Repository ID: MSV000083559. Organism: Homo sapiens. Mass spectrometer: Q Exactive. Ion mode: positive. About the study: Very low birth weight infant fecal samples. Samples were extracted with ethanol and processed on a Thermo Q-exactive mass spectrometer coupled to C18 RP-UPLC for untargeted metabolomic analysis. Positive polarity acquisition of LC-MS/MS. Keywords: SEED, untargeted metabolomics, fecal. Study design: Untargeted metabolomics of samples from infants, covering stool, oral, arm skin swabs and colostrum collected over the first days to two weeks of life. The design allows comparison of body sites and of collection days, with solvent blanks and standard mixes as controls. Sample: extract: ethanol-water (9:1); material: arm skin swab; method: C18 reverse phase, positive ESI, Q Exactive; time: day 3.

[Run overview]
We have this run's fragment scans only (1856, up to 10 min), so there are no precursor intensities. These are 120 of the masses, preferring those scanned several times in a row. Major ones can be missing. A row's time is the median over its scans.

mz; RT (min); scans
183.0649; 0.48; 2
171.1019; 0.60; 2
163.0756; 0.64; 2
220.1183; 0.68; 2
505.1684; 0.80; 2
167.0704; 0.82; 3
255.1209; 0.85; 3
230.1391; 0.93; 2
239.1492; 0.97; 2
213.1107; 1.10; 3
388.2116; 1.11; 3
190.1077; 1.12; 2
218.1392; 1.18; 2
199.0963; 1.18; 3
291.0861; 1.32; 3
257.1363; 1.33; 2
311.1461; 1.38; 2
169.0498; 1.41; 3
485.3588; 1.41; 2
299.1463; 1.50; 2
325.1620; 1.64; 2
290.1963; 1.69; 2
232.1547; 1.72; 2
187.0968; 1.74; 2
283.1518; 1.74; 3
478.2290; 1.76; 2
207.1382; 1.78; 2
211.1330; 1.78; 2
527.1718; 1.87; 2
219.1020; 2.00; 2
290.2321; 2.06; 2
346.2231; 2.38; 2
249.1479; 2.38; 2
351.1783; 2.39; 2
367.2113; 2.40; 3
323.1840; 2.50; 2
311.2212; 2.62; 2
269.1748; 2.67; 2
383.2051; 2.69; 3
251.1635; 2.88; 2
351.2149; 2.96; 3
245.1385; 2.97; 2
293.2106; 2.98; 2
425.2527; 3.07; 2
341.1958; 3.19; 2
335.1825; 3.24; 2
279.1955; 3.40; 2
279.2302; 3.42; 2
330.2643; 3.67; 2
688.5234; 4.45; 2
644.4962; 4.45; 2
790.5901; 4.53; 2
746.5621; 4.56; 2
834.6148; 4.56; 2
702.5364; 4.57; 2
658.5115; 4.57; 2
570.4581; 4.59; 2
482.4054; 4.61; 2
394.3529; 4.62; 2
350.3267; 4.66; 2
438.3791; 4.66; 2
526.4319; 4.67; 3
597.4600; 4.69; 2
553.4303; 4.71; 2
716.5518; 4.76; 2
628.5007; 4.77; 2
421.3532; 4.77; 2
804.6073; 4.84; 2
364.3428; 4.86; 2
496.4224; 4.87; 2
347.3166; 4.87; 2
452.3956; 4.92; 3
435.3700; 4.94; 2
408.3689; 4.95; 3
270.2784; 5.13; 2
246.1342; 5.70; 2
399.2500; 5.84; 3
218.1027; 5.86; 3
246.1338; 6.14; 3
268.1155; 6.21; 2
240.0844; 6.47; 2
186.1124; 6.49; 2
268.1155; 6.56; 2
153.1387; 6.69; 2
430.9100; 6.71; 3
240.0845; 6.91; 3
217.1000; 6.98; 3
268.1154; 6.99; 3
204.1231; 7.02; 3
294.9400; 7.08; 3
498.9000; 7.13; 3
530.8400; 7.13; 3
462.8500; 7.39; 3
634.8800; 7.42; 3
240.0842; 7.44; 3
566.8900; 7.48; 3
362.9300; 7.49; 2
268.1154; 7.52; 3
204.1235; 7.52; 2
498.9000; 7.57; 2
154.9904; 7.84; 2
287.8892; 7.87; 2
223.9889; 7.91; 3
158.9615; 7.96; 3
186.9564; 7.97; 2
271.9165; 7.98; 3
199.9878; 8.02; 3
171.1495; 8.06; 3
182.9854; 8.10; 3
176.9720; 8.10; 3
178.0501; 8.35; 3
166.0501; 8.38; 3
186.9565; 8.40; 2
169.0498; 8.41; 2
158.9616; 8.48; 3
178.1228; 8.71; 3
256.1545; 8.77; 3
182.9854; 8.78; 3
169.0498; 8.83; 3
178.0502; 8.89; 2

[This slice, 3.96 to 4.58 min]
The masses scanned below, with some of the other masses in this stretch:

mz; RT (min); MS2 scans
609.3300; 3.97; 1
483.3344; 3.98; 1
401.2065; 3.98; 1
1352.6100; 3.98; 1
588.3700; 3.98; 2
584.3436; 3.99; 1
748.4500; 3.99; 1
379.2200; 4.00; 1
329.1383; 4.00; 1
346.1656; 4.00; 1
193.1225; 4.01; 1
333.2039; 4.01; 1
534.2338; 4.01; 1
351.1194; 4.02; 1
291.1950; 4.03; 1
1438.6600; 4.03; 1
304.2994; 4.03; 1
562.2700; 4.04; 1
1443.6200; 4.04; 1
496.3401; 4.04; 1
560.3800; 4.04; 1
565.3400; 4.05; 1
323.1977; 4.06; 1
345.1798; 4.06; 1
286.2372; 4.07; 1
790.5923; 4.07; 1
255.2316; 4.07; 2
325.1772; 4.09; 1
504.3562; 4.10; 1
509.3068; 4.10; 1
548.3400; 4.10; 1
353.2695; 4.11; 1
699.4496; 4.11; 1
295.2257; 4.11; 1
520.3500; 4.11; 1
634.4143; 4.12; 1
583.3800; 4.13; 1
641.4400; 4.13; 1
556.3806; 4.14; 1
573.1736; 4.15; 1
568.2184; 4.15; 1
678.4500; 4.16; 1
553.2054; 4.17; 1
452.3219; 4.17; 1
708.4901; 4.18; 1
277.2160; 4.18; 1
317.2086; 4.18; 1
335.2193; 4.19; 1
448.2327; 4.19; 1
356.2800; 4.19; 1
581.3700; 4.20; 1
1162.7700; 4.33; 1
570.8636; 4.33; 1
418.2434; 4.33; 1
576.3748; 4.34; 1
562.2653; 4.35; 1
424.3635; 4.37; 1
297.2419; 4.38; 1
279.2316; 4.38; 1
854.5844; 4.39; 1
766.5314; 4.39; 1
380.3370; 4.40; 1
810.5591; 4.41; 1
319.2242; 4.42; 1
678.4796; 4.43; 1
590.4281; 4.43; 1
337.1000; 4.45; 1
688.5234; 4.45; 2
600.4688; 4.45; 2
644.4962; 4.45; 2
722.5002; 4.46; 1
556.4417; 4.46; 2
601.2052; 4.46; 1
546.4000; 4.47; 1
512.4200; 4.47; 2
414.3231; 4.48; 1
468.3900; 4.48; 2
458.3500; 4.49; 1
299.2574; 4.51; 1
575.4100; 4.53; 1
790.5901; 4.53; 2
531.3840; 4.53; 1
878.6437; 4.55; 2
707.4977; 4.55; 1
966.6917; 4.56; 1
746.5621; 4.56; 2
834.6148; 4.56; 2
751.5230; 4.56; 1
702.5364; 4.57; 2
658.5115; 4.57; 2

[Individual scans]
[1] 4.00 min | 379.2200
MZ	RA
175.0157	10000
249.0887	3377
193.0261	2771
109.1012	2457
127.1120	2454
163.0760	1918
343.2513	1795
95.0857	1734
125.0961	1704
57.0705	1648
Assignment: By mass alone: 109.1012 C8H13+, 95.0857 C7H11+, 57.0705 C4H9+. No formula scored well. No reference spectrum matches.

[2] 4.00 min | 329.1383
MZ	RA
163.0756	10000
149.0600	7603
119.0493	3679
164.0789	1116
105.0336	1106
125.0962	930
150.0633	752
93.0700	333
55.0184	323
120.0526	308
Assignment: Tentatively 2-(2-benzoyloxyethoxy)ethyl 4-methylbenzoate, Cc1ccc(C(=O)OCCOCCOC(=O)c2ccccc2)cc1 (C19H20O5, [M+H]+). (p = 0.61). Likely class: Benzene and substituted derivatives.
Candidates for C19H20O5 [M+H]+, with the chance of each: 2-(2-benzoyloxyethoxy)ethyl 4-methylbenzoate, Cc1ccc(C(=O)OCCOCCOC(=O)c2ccccc2)cc1 0.61 | other 0.39
Peak assignments: m/z 163.0756 C10H11O2+ | m/z 149.0600 C9H9O2+ | m/z 119.0493 C8H7O+ | m/z 105.0336 C7H5O+

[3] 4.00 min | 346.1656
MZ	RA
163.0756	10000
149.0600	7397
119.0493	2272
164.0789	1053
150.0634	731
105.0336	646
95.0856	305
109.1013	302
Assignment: Appears at about the same time as scan 2, and together they fit one molecule, C19H20O5, as [M+H]+ there and [M+NH4]+ here. [M+NH4]+ of C19H20O5; a weak lead is 2-(2-benzoyloxyethoxy)ethyl 4-methylbenzoate, Cc1ccc(C(=O)OCCOCCOC(=O)c2ccccc2)cc1 or something close to it. (p = 0.51).
Candidates for C19H20O5 [M+NH4]+, with the chance of each: 2-(2-benzoyloxyethoxy)ethyl 4-methylbenzoate, Cc1ccc(C(=O)OCCOCCOC(=O)c2ccccc2)cc1 0.39 | Cc1cccc(C(=O)OCCOCCOC(=O)c2ccccc2)c1 (in silico) 0.04 | other 0.57
Peak assignments: m/z 163.0756 C10H11O2+ | m/z 149.0600 C9H9O2+ | m/z 119.0493 C8H7O+ | m/z 105.0336 C7H5O+

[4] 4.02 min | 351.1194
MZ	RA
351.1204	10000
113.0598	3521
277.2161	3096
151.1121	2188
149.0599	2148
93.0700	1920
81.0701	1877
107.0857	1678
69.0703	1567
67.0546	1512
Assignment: Comes out with scan 2, and the two masses fit one molecule, C19H20O5, as [M+H]+ there and [M+Na]+ here. Tentatively 2-(2-benzoyloxyethoxy)ethyl 4-methylbenzoate, Cc1ccc(C(=O)OCCOCCOC(=O)c2ccccc2)cc1 (C19H20O5, [M+Na]+). (p = 0.55). Likely class: Benzene and substituted derivatives. Another ion of the same compound would help confirm this.
Peak assignments: m/z 351.1204 C19H20NaO5+ precursor | m/z 151.1121 C10H15O+ | m/z 149.0599 C9H9O2+ | m/z 113.0598 C6H9O2+ | m/z 107.0857 C8H11+ | m/z 93.0700 C7H9+ | m/z 81.0701 C6H9+ | m/z 69.0703 C5H9+ | m/z 67.0546 C5H7+

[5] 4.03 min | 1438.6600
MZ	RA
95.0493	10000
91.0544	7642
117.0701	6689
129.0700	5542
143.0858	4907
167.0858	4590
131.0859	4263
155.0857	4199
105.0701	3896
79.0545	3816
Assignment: By mass alone: 155.0857 C12H11+, 143.0858 C11H11+, 131.0859 C10H11+, 129.0700 C10H9+, 117.0701 C9H9+, 105.0701 C8H9+, 91.0544 C7H7+, 79.0545 C6H7+. No formula scored well. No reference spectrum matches.

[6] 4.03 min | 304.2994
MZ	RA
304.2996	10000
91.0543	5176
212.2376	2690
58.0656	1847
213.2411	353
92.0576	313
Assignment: [M]+ of C21H38N; a weak lead is Benzododecinium, CCCCCCCCCCCC[N+](C)(C)Cc1ccccc1 or something close to it. (p = 0.54).
Peak assignments: m/z 304.2996 C21H38N+ precursor | m/z 212.2376 C14H30N+ (C7H8 lost) | m/z 91.0543 C7H7+ | m/z 58.0656 C3H8N+

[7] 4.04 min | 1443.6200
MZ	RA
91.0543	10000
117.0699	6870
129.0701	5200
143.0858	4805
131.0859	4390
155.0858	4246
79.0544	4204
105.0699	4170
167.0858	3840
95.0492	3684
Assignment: By mass alone: 155.0858 C12H11+, 143.0858 C11H11+, 131.0859 C10H11+, 129.0701 C10H9+, 117.0699 C9H9+, 105.0699 C8H9+, 91.0543 C7H7+, 79.0544 C6H7+. No formula scored well. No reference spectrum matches.

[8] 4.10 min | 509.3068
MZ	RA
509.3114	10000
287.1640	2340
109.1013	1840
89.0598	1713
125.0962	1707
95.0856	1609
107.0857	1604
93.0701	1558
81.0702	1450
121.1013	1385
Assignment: By mass alone: 121.1013 C9H13+, 109.1013 C8H13+, 107.0857 C8H11+, 95.0856 C7H11+, 93.0701 C7H9+, 89.0598 C4H9O2+, 81.0702 C6H9+. No formula scored well. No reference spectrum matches.

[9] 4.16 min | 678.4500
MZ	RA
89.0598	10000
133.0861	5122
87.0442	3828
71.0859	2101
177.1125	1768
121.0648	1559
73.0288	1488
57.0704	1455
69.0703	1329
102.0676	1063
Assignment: By mass alone: 89.0598 C4H9O2+, 87.0442 C4H7O2+, 73.0288 C3H5O2+, 71.0859 C5H11+, 69.0703 C5H9+, 57.0704 C4H9+. No formula scored well. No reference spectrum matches.

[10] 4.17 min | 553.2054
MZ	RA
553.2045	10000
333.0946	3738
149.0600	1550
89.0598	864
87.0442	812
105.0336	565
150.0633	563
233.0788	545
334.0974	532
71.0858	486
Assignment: Ion C28H34NaO10+, likely [M+Na]+ of C28H34O10; structure open. (p = 0.72).
Peak assignments: m/z 553.2045 C28H34NaO10+ precursor | m/z 333.0946 C15H18NaO7+ | m/z 233.0788 C11H14NaO4+ | m/z 149.0600 C9H9O2+ | m/z 105.0336 C7H5O+ | m/z 89.0598 C4H9O2+ | m/z 87.0442 C4H7O2+ | m/z 71.0858 C5H11+

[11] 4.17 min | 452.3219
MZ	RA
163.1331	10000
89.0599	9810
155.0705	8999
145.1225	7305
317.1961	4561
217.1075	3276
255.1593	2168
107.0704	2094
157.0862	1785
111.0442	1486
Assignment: [M+NH4]+ of C22H42O8, probably Bis[2-(2-butoxyethoxy)ethyl] hexandioate, CCCCOCCOCCOC(=O)CCCCC(=O)OCCOCCOCCCC. (p = 0.71).
Candidates for C22H42O8 [M+NH4]+, with the chance of each: Bis[2-(2-butoxyethoxy)ethyl] hexandioate, CCCCOCCOCCOC(=O)CCCCC(=O)OCCOCCOCCCC 0.71 | bis[2-(2-butoxyethoxy)ethyl] 2-propylpropanedioate, CCCCOCCOCCOC(=O)C(CCC)C(=O)OCCOCCOCCCC 0.03 | other 0.26
Peak assignments: m/z 217.1075 C10H17O5+ | m/z 163.1331 C8H19O3+ (*OCCOCCOCCCC) | m/z 157.0862 C8H13O3+ | m/z 155.0705 C8H11O3+ | m/z 145.1225 C8H17O2+ (*CCOCCOCCCC) | m/z 111.0442 C6H7O2+ | m/z 107.0704 C4H11O3+ | m/z 89.0599 C4H9O2+

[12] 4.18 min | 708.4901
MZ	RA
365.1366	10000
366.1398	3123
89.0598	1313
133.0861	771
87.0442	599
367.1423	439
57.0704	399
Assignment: The ion is C36H70NO12+.

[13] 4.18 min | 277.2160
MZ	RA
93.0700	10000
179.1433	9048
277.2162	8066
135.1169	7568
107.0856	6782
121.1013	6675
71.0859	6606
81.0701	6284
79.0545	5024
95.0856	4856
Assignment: Best ion formula, uncertain: C16H30NaO2+. Another ion of the same compound would help confirm this. (p = 0.81).
Peak assignments: m/z 277.2162 C16H30NaO2+ precursor | m/z 179.1433 C12H19O+ | m/z 135.1169 C10H15+ | m/z 121.1013 C9H13+ | m/z 107.0856 C8H11+ | m/z 95.0856 C7H11+ | m/z 93.0700 C7H9+ | m/z 81.0701 C6H9+ | m/z 79.0545 C6H7+ | m/z 71.0859 C5H11+

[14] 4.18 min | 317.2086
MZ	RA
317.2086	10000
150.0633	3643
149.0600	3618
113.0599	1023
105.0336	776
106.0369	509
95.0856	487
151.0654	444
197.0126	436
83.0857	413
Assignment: Best ion formula, uncertain: C18H30NaO3+. Another ion of the same compound would help confirm this. (p = 0.82).
Peak assignments: m/z 317.2086 C18H30NaO3+ precursor | m/z 149.0600 C9H9O2+ | m/z 113.0599 C6H9O2+ | m/z 105.0336 C7H5O+ | m/z 95.0856 C7H11+ | m/z 83.0857 C6H11+

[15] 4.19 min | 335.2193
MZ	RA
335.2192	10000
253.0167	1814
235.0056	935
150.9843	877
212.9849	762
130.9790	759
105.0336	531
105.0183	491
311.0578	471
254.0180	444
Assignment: Ion C18H32NaO4+, likely [M+Na]+ of C18H32O4; structure open.

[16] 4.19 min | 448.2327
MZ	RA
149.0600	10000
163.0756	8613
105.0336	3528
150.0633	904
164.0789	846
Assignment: Ion C24H34NO7+, likely [M+NH4]+ of C24H30O7; structure open. (p = 0.80).
Peak assignments: m/z 163.0756 C10H11O2+ | m/z 149.0600 C9H9O2+ | m/z 105.0336 C7H5O+

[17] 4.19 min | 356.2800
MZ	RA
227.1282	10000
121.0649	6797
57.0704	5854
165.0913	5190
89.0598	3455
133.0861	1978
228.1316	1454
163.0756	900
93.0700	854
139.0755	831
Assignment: [M+NH4]+ of C20H34O4, probably CC(C)(C)CC(C)(C)c1ccc(OCCOCCOCCO)cc1. (p = 0.71). Likely class: Benzene and substituted derivatives.
Candidates for C20H34O4 [M+NH4]+, with the chance of each: CC(C)(C)CC(C)(C)c1ccc(OCCOCCOCCO)cc1 0.71 | other 0.29
Peak assignments: m/z 227.1282 C12H19O4+ (*c1ccc(OCCOCCOCCO)cc1) | m/z 165.0913 C10H13O2+ | m/z 163.0756 C10H11O2+ | m/z 139.0755 C8H11O2+ | m/z 121.0649 C8H9O+ | m/z 93.0700 C7H9+ | m/z 57.0704 C4H9+ (*C(C)(C)C)

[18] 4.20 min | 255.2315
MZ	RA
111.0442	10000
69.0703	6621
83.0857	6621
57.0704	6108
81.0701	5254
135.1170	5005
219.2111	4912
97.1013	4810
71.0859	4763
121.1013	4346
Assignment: The ion is C16H31O2+. (p = 1.00). Likely class: Fatty Acyls.
Peak assignments: m/z 219.2111 C16H27+ (2 H2O lost) | m/z 135.1170 C10H15+ | m/z 121.1013 C9H13+ | m/z 97.1013 C7H13+ | m/z 83.0857 C6H11+ | m/z 81.0701 C6H9+ | m/z 71.0859 C5H11+ | m/z 69.0703 C5H9+ | m/z 57.0704 C4H9+

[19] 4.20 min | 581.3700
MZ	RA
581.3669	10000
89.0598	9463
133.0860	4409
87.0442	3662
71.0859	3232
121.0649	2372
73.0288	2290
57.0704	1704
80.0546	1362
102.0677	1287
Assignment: Best ion formula, uncertain: C30H54NaO9+. Another ion of the same compound would help confirm this. (p = 0.68).
Peak assignments: m/z 581.3669 C30H54NaO9+ precursor | m/z 133.0860 C6H13O3+ | m/z 121.0649 C8H9O+ | m/z 89.0598 C4H9O2+ | m/z 87.0442 C4H7O2+ | m/z 73.0288 C3H5O2+ | m/z 71.0859 C5H11+ | m/z 57.0704 C4H9+

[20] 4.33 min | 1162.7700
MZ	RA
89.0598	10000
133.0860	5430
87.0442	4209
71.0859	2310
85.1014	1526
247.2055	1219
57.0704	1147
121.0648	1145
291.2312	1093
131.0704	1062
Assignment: By mass alone: 89.0598 C4H9O2+, 87.0442 C4H7O2+, 85.1014 C6H13+, 71.0859 C5H11+, 57.0704 C4H9+. No formula scored well. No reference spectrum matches.

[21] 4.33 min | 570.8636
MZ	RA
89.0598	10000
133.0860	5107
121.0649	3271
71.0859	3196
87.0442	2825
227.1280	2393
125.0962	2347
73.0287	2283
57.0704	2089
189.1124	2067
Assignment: By mass alone: 89.0598 C4H9O2+, 87.0442 C4H7O2+, 73.0287 C3H5O2+, 71.0859 C5H11+, 57.0704 C4H9+. No formula scored well. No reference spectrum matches.

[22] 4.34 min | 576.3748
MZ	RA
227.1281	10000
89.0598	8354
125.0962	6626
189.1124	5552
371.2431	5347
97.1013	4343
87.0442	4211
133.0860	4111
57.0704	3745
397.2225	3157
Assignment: Best ion formula, uncertain: C29H54NO10+.
Peak assignments: m/z 371.2431 C20H35O6+ | m/z 227.1281 C12H19O4+ | m/z 189.1124 C9H17O4+ | m/z 133.0860 C6H13O3+ | m/z 97.1013 C7H13+ | m/z 89.0598 C4H9O2+ | m/z 87.0442 C4H7O2+ | m/z 57.0704 C4H9+

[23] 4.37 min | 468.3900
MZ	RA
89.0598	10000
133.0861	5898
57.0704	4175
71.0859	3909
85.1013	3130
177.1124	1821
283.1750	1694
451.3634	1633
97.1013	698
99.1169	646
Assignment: [M+NH4]+ of C24H50O7; a weak lead is Hexaethylene glycol monododecyl ether, CCCCCCCCCCCCOCCOCCOCCOCCOCCOCCO or something close to it. (p = 0.57). Likely class: Organooxygen compounds.
Peak assignments: m/z 451.3634 C24H51O7+ (NH3 lost) | m/z 283.1750 C12H27O7+ | m/z 99.1169 C7H15+ | m/z 97.1013 C7H13+ | m/z 85.1013 C6H13+ | m/z 71.0859 C5H11+ | m/z 57.0704 C4H9+

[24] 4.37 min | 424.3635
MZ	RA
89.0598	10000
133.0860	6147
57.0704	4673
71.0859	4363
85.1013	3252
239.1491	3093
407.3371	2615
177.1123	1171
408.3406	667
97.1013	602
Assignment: [M+NH4]+ of C22H46O6; a weak lead is Laureth-5, CCCCCCCCCCCCOCCOCCOCCOCCOCCO or something close to it. (p = 0.69).
Peak assignments: m/z 407.3371 C22H47O6+ (NH3 lost) | m/z 239.1491 C10H23O6+ | m/z 97.1013 C7H13+ | m/z 85.1013 C6H13+ | m/z 71.0859 C5H11+ | m/z 57.0704 C4H9+

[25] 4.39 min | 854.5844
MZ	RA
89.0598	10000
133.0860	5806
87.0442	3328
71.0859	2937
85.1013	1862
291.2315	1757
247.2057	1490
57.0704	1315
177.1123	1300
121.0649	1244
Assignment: [M+NH4]+ of C43H80O15; a weak lead is CCCCCCCCCc1ccc(OCCOCCOCCOCCOCCOCCOCCOCCOCCOCCOCCOCCOCCOCCO)cc1 or something close to it. (p = 0.52). Likely class: Phenol ethers.
Candidates for C43H80O15 [M+NH4]+, with the chance of each: CCCCCCCCCc1ccc(OCCOCCOCCOCCOCCOCCOCCOCCOCCOCCOCCOCCOCCOCCO)cc1 0.33 | CCC(C)CCC(CC)c1ccc(OCCOCCOCCOCCOCCOCCOCCOCCOCCOCCOCCOCCOCCOCCO)cc1 0.06 | CCCCCCC(C)(C)c1ccc(OCCOCCOCCOCCOCCOCCOCCOCCOCCOCCOCCOCCOCCOCCO)cc1 0.04 | other 0.57
Peak assignments: m/z 291.2315 C19H31O2+ | m/z 247.2057 C17H27O+ | m/z 177.1123 C8H17O4+ | m/z 133.0860 C6H13O3+ | m/z 121.0649 C8H9O+ | m/z 89.0598 C4H9O2+ | m/z 87.0442 C4H7O2+ | m/z 85.1013 C6H13+ | m/z 71.0859 C5H11+ | m/z 57.0704 C4H9+

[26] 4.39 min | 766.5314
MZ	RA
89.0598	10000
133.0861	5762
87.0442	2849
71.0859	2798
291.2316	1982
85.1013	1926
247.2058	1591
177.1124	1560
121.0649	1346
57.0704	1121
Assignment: [M+NH4]+ of C39H72O13; a weak lead is CCCCCCCCCc1ccc(OCCOCCOCCOCCOCCOCCOCCOCCOCCOCCOCCOCCO)cc1 or something close to it. (p = 0.53). Likely class: Phenol ethers.
Candidates for C39H72O13 [M+NH4]+, with the chance of each: CCCCCCCCCc1ccc(OCCOCCOCCOCCOCCOCCOCCOCCOCCOCCOCCOCCO)cc1 0.34 | CCCCCCC(C)(C)c1ccc(OCCOCCOCCOCCOCCOCCOCCOCCOCCOCCOCCOCCO)cc1 0.10 | CCC(C)CCC(CC)c1ccc(OCCOCCOCCOCCOCCOCCOCCOCCOCCOCCOCCOCCO)cc1 0.06 | CCCCC(CCCC)c1ccc(OCCOCCOCCOCCOCCOCCOCCOCCOCCOCCOCCOCCO)cc1 0.03 | other 0.47
Peak assignments: m/z 291.2316 C19H31O2+ | m/z 247.2058 C17H27O+ | m/z 177.1124 C8H17O4+ | m/z 133.0861 C6H13O3+ | m/z 121.0649 C8H9O+ | m/z 89.0598 C4H9O2+ | m/z 87.0442 C4H7O2+ | m/z 85.1013 C6H13+ | m/z 71.0859 C5H11+ | m/z 57.0704 C4H9+

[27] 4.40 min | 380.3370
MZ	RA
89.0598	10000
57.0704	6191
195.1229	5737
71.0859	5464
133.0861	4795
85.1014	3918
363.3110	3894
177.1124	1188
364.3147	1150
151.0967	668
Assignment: [M+NH4]+ of C20H42O5; probably 3,6,9,12-Tetraoxatetracosan-1-ol, CCCCCCCCCCCCOCCOCCOCCOCCO or a near isomer. (p = 0.79).
Peak assignments: m/z 363.3110 C20H43O5+ (NH3 lost) | m/z 195.1229 C8H19O5+ | m/z 151.0967 C6H15O4+ | m/z 85.1014 C6H13+ | m/z 71.0859 C5H11+ | m/z 57.0704 C4H9+

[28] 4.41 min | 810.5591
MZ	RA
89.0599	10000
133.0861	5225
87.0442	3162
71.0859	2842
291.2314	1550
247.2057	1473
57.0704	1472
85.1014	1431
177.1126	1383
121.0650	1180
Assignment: [M+NH4]+ of C41H76O14; a weak lead is CCCCCCCCCc1ccc(OCCOCCOCCOCCOCCOCCOCCOCCOCCOCCOCCOCCOCCO)cc1 or something close to it. (p = 0.52).
Candidates for C41H76O14 [M+NH4]+, with the chance of each: CCCCCCCCCc1ccc(OCCOCCOCCOCCOCCOCCOCCOCCOCCOCCOCCOCCOCCO)cc1 0.23 | CCCCCCC(C)(C)c1ccc(OCCOCCOCCOCCOCCOCCOCCOCCOCCOCCOCCOCCOCCO)cc1 0.05 | CCC(C)CCC(CC)c1ccc(OCCOCCOCCOCCOCCOCCOCCOCCOCCOCCOCCOCCOCCO)cc1 0.05 | CCCCCC(C)(CC)c1ccc(OCCOCCOCCOCCOCCOCCOCCOCCOCCOCCOCCOCCOCCO)cc1 0.03 | other 0.64
Peak assignments: m/z 291.2314 C19H31O2+ | m/z 247.2057 C17H27O+ | m/z 177.1126 C8H17O4+ | m/z 133.0861 C6H13O3+ | m/z 121.0650 C8H9O+ | m/z 89.0599 C4H9O2+ | m/z 87.0442 C4H7O2+ | m/z 85.1014 C6H13+ | m/z 71.0859 C5H11+ | m/z 57.0704 C4H9+

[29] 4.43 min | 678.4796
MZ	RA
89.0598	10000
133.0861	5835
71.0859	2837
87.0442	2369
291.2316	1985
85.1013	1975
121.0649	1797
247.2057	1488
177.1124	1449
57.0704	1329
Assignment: [M+NH4]+ of C35H64O11; a weak lead is CCCCCCCCCc1ccc(OCCOCCOCCOCCOCCOCCOCCOCCOCCOCCO)cc1 or something close to it. (p = 0.52).
Candidates for C35H64O11 [M+NH4]+, with the chance of each: CCCCCCCCCc1ccc(OCCOCCOCCOCCOCCOCCOCCOCCOCCOCCO)cc1 0.18 | CCCCCCC(C)(C)c1ccc(OCCOCCOCCOCCOCCOCCOCCOCCOCCOCCO)cc1 0.14 | CC(C)CC(C)CC(C)c1ccc(OCCOCCOCCOCCOCCOCCOCCOCCOCCOCCO)cc1 0.06 | other 0.62
Peak assignments: m/z 291.2316 C19H31O2+ | m/z 247.2057 C17H27O+ | m/z 177.1124 C8H17O4+ | m/z 133.0861 C6H13O3+ | m/z 121.0649 C8H9O+ | m/z 89.0598 C4H9O2+ | m/z 87.0442 C4H7O2+ | m/z 85.1013 C6H13+ | m/z 71.0859 C5H11+ | m/z 57.0704 C4H9+

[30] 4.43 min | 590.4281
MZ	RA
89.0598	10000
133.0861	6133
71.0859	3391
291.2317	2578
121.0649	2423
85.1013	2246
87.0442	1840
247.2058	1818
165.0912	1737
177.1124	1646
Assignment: [M+NH4]+ of C31H56O9; a weak lead is CCCCCCCCCc1ccc(OCCOCCOCCOCCOCCOCCOCCOCCO)cc1 or something close to it. (p = 0.52). Likely class: Phenol ethers.
Candidates for C31H56O9 [M+NH4]+, with the chance of each: CCCCCCCCCc1ccc(OCCOCCOCCOCCOCCOCCOCCOCCO)cc1 0.30 | CCCCCCC(C)(C)c1ccc(OCCOCCOCCOCCOCCOCCOCCOCCO)cc1 0.20 | other 0.50
Peak assignments: m/z 291.2317 C19H31O2+ | m/z 247.2058 C17H27O+ | m/z 165.0912 C10H13O2+ | m/z 121.0649 C8H9O+ | m/z 87.0442 C4H7O2+ | m/z 85.1013 C6H13+ | m/z 71.0859 C5H11+

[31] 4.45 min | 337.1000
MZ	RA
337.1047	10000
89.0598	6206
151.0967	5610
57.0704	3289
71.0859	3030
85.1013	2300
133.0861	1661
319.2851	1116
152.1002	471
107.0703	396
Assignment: By mass alone: 107.0703 C4H11O3+, 89.0598 C4H9O2+, 85.1013 C6H13+, 71.0859 C5H11+, 57.0704 C4H9+. No formula scored well. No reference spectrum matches.

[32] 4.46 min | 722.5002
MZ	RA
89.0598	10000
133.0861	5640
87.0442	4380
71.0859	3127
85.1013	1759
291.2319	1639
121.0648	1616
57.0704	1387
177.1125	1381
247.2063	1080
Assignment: [M+NH4]+ of C37H68O12; a weak lead is CCCCCCCCCc1ccc(OCCOCCOCCOCCOCCOCCOCCOCCOCCOCCOCCO)cc1 or something close to it. (p = 0.52). Likely class: Phenol ethers.
Candidates for C37H68O12 [M+NH4]+, with the chance of each: CCCCCCCCCc1ccc(OCCOCCOCCOCCOCCOCCOCCOCCOCCOCCOCCO)cc1 0.37 | CCCCCCC(C)(C)c1ccc(OCCOCCOCCOCCOCCOCCOCCOCCOCCOCCOCCO)cc1 0.11 | CCC(C)CCC(CC)c1ccc(OCCOCCOCCOCCOCCOCCOCCOCCOCCOCCOCCO)cc1 0.06 | other 0.46
Peak assignments: m/z 291.2319 C19H31O2+ | m/z 247.2063 C17H27O+ | m/z 177.1125 C8H17O4+ | m/z 133.0861 C6H13O3+ | m/z 121.0648 C8H9O+ | m/z 89.0598 C4H9O2+ | m/z 87.0442 C4H7O2+ | m/z 85.1013 C6H13+ | m/z 71.0859 C5H11+ | m/z 57.0704 C4H9+

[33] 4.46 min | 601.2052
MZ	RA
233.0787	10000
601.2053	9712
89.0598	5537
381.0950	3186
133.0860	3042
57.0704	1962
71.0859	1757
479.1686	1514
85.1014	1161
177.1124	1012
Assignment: Ion C32H34NaO10+, likely [M+Na]+ of C32H34O10; structure open. Another ion of the same compound would help confirm this. (p = 0.76).
Peak assignments: m/z 601.2053 C32H34NaO10+ precursor | m/z 233.0787 C11H14NaO4+ | m/z 177.1124 C8H17O4+ | m/z 133.0860 C6H13O3+ | m/z 89.0598 C4H9O2+ | m/z 85.1014 C6H13+ | m/z 71.0859 C5H11+ | m/z 57.0704 C4H9+

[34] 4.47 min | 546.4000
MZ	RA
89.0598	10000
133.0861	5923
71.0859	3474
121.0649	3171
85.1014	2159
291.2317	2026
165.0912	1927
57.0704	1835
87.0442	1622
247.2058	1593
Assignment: [M+NH4]+ of C29H52O8; a weak lead is CCCCCCCCCc1ccc(OCCOCCOCCOCCOCCOCCOCCO)cc1 or something close to it. (p = 0.52). Likely class: Benzene and substituted derivatives.
Candidates for C29H52O8 [M+NH4]+, with the chance of each: CCCCCCCCCc1ccc(OCCOCCOCCOCCOCCOCCOCCO)cc1 0.22 | CCCCCCC(C)(C)c1ccc(OCCOCCOCCOCCOCCOCCOCCO)cc1 0.18 | other 0.60
Peak assignments: m/z 291.2317 C19H31O2+ | m/z 247.2058 C17H27O+ | m/z 165.0912 C10H13O2+ | m/z 121.0649 C8H9O+ | m/z 87.0442 C4H7O2+ | m/z 85.1014 C6H13+ | m/z 71.0859 C5H11+ | m/z 57.0704 C4H9+

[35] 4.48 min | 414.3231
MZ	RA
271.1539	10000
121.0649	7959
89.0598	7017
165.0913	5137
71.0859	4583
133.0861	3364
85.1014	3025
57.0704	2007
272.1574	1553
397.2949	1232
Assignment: [M+NH4]+ of C23H40O5; a weak lead is nonoxynol 4, CCCCCCCCCc1ccc(OCCOCCOCCOCCO)cc1 or something close to it. (p = 0.51).
Peak assignments: m/z 397.2949 C23H41O5+ (NH3 lost) | m/z 271.1539 C14H23O5+ | m/z 165.0913 C10H13O2+ | m/z 121.0649 C8H9O+ | m/z 85.1014 C6H13+ | m/z 71.0859 C5H11+ | m/z 57.0704 C4H9+

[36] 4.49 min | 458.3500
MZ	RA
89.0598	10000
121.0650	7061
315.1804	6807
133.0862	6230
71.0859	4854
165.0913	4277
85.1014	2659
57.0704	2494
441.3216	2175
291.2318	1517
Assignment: Ion C25H48NO6+, likely [M+NH4]+ of C25H44O6; structure open. (p = 0.96). Likely class: Benzene and substituted derivatives.
Candidates for C25H44O6 [M+NH4]+, with the chance of each: CCCCCCC(C)(C)c1ccc(OCCOCCOCCOCCOCCO)cc1 0.28 | CCCCCCCCCc1ccc(OCCOCCOCCOCCOCCO)cc1 0.14 | other 0.58
Peak assignments: m/z 441.3216 C25H45O6+ (NH3 lost) | m/z 315.1804 C16H27O6+ | m/z 165.0913 C10H13O2+ | m/z 121.0650 C8H9O+ | m/z 85.1014 C6H13+ | m/z 71.0859 C5H11+ | m/z 57.0704 C4H9+

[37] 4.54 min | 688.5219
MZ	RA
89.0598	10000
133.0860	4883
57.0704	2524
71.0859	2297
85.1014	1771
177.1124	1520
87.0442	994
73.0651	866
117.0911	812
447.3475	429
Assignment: [M+NH4]+ of C34H70O12; a weak lead is CCCCCCCCCCCCOCCOCCOCCOCCOCCOCCOCCOCCOCCOCCOCCO or something close to it. (p = 0.57). Likely class: Organooxygen compounds.
Peak assignments: m/z 177.1124 C8H17O4+ | m/z 133.0860 C6H13O3+ | m/z 117.0911 C6H13O2+ | m/z 89.0598 C4H9O2+ | m/z 87.0442 C4H7O2+ | m/z 85.1014 C6H13+ | m/z 73.0651 C4H9O+ | m/z 71.0859 C5H11+ | m/z 57.0704 C4H9+

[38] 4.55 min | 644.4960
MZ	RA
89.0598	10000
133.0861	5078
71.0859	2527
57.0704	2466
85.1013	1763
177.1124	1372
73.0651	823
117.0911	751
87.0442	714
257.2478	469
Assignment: [M+NH4]+ of C32H66O11; a weak lead is CCCCCCCCCCCCOCCOCCOCCOCCOCCOCCOCCOCCOCCOCCO or something close to it. (p = 0.54). Likely class: Organooxygen compounds.
Peak assignments: m/z 257.2478 C16H33O2+ | m/z 177.1124 C8H17O4+ | m/z 133.0861 C6H13O3+ | m/z 117.0911 C6H13O2+ | m/z 89.0598 C4H9O2+ | m/z 87.0442 C4H7O2+ | m/z 85.1013 C6H13+ | m/z 73.0651 C4H9O+ | m/z 71.0859 C5H11+ | m/z 57.0704 C4H9+

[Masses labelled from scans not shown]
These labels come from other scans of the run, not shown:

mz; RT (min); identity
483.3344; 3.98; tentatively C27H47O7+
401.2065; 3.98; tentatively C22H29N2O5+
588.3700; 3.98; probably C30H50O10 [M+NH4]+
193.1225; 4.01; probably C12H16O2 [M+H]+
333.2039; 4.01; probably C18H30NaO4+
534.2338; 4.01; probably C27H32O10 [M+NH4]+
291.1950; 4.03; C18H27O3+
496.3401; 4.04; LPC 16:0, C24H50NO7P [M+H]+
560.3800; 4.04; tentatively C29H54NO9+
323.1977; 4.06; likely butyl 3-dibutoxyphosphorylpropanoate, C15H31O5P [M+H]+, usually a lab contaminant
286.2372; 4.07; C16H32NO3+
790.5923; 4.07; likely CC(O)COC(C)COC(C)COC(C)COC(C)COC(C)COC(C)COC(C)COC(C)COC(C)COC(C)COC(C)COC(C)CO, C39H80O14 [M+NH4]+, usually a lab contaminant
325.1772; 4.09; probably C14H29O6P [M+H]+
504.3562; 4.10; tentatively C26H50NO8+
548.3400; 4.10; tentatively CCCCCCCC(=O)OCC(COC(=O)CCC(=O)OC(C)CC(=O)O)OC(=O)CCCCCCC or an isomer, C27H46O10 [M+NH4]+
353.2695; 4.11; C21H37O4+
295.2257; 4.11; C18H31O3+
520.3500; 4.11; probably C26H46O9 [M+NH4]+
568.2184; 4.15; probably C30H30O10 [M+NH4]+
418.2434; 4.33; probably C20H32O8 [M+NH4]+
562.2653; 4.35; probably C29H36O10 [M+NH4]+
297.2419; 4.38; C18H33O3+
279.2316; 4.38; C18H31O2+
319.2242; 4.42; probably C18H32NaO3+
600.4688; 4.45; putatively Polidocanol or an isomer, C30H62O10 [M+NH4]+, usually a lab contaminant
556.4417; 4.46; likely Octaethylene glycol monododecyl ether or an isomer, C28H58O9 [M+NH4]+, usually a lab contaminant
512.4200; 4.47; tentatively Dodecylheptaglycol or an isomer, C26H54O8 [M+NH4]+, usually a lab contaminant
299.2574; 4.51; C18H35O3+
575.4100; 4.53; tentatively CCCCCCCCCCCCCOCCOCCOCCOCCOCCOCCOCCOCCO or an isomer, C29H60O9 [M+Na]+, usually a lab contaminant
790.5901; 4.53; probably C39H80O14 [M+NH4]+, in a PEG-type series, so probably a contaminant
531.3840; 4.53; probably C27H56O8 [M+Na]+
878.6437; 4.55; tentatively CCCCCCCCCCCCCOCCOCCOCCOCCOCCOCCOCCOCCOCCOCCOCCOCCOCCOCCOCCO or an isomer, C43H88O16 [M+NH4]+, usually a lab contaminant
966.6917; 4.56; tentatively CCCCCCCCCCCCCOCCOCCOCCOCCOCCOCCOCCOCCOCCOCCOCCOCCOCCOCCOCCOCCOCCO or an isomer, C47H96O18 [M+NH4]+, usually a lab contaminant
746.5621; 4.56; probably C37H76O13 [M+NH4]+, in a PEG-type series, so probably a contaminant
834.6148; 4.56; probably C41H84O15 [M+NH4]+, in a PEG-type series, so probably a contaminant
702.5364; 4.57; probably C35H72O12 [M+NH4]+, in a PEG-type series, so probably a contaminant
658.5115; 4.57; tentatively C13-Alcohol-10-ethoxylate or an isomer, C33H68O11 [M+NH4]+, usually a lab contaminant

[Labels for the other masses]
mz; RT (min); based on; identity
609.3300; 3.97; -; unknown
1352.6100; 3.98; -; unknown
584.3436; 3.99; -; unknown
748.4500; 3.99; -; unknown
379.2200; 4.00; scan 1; unknown
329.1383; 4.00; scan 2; tentatively 2-(2-benzoyloxyethoxy)ethyl 4-methylbenzoate, C19H20O5 [M+H]+, usually a lab contaminant
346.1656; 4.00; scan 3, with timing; probably [M+NH4]+ of the molecule that gives 329.1383 (tentatively 2-(2-benzoyloxyethoxy)ethyl 4-methylbenzoate), usually a lab contaminant
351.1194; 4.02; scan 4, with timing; probably [M+Na]+ of the molecule that gives 329.1383 (tentatively 2-(2-benzoyloxyethoxy)ethyl 4-methylbenzoate), usually a lab contaminant
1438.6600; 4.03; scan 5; unknown
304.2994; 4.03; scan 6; tentatively Benzododecinium or an isomer, C21H38N [M]+, usually a lab contaminant
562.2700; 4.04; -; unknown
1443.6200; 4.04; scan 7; unknown
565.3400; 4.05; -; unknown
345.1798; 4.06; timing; probably [M+Na]+ of the molecule that gives 323.1977 (likely butyl 3-dibutoxyphosphorylpropanoate), usually a lab contaminant
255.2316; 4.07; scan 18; C16H31O2+
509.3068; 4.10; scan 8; unknown
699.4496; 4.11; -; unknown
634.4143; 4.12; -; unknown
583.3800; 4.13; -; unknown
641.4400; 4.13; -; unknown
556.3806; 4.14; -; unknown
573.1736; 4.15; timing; probably [M+Na]+ of the molecule that gives 568.2184 (C30H30O10)
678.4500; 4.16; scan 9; unknown
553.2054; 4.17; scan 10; probably C28H34O10 [M+Na]+
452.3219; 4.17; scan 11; likely Bis[2-(2-butoxyethoxy)ethyl] hexandioate, C22H42O8 [M+NH4]+, usually a lab contaminant
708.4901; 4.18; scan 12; probably C36H70NO12+
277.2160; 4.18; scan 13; tentatively C16H30NaO2+
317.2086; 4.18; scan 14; tentatively C18H30NaO3+
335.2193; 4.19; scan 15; probably C18H32O4 [M+Na]+
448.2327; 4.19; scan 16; probably C24H30O7 [M+NH4]+
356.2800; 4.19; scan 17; likely CC(C)(C)CC(C)(C)c1ccc(OCCOCCOCCO)cc1, C20H34O4 [M+NH4]+, usually a lab contaminant
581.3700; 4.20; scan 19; tentatively C30H54NaO9+
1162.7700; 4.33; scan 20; unknown
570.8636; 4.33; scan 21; unknown
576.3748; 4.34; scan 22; tentatively C29H54NO10+
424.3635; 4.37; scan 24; tentatively Laureth-5 or an isomer, C22H46O6 [M+NH4]+, usually a lab contaminant
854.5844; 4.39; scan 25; tentatively CCCCCCCCCc1ccc(OCCOCCOCCOCCOCCOCCOCCOCCOCCOCCOCCOCCOCCOCCO)cc1 or an isomer, C43H80O15 [M+NH4]+, usually a lab contaminant
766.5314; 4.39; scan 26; tentatively CCCCCCCCCc1ccc(OCCOCCOCCOCCOCCOCCOCCOCCOCCOCCOCCOCCO)cc1 or an isomer, C39H72O13 [M+NH4]+, usually a lab contaminant
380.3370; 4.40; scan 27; likely 3,6,9,12-Tetraoxatetracosan-1-ol or an isomer, C20H42O5 [M+NH4]+, usually a lab contaminant
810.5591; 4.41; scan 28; tentatively CCCCCCCCCc1ccc(OCCOCCOCCOCCOCCOCCOCCOCCOCCOCCOCCOCCOCCO)cc1 or an isomer, C41H76O14 [M+NH4]+, usually a lab contaminant
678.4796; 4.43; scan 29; tentatively CCCCCCCCCc1ccc(OCCOCCOCCOCCOCCOCCOCCOCCOCCOCCO)cc1 or an isomer, C35H64O11 [M+NH4]+, usually a lab contaminant
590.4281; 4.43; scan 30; tentatively CCCCCCCCCc1ccc(OCCOCCOCCOCCOCCOCCOCCOCCO)cc1 or an isomer, C31H56O9 [M+NH4]+, usually a lab contaminant
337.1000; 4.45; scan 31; unknown
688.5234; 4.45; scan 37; tentatively CCCCCCCCCCCCOCCOCCOCCOCCOCCOCCOCCOCCOCCOCCOCCO or an isomer, C34H70O12 [M+NH4]+, usually a lab contaminant
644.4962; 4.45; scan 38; tentatively CCCCCCCCCCCCOCCOCCOCCOCCOCCOCCOCCOCCOCCOCCO or an isomer, C32H66O11 [M+NH4]+, usually a lab contaminant
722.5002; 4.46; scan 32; tentatively CCCCCCCCCc1ccc(OCCOCCOCCOCCOCCOCCOCCOCCOCCOCCOCCO)cc1 or an isomer, C37H68O12 [M+NH4]+, usually a lab contaminant
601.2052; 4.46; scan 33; probably C32H34O10 [M+Na]+
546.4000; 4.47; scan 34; tentatively CCCCCCCCCc1ccc(OCCOCCOCCOCCOCCOCCOCCO)cc1 or an isomer, C29H52O8 [M+NH4]+, usually a lab contaminant
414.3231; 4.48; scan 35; tentatively nonoxynol 4 or an isomer, C23H40O5 [M+NH4]+, usually a lab contaminant
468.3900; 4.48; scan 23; tentatively Hexaethylene glycol monododecyl ether or an isomer, C24H50O7 [M+NH4]+, usually a lab contaminant
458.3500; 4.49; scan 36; probably C25H44O6 [M+NH4]+
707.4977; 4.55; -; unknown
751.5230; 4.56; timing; probably [M+Na]+ of the molecule that gives 746.5621 (C37H76O13), in a PEG-type series, so probably a contaminant

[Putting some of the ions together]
- At 4.00 min, 3 masses probably come from one molecule, tentatively 2-(2-benzoyloxyethoxy)ethyl 4-methylbenzoate (C19H20O5), usually a lab contaminant: 329.1383 [M+H]+, 351.1194 [M+Na]+ and 346.1656 [M+NH4]+.
- At 4.06 min, 2 masses probably come from one molecule, likely butyl 3-dibutoxyphosphorylpropanoate (C15H31O5P), usually a lab contaminant: 323.1977 [M+H]+ and 345.1798 [M+Na]+.
- At 4.15 min, 2 masses probably come from one molecule, C30H30O10: 568.2184 [M+NH4]+ and 573.1736 [M+Na]+.
- At 4.56 min, 2 masses probably come from one molecule, C37H76O13, in a PEG-type series, so probably a contaminant: 746.5621 [M+NH4]+ and 751.5230 [M+Na]+.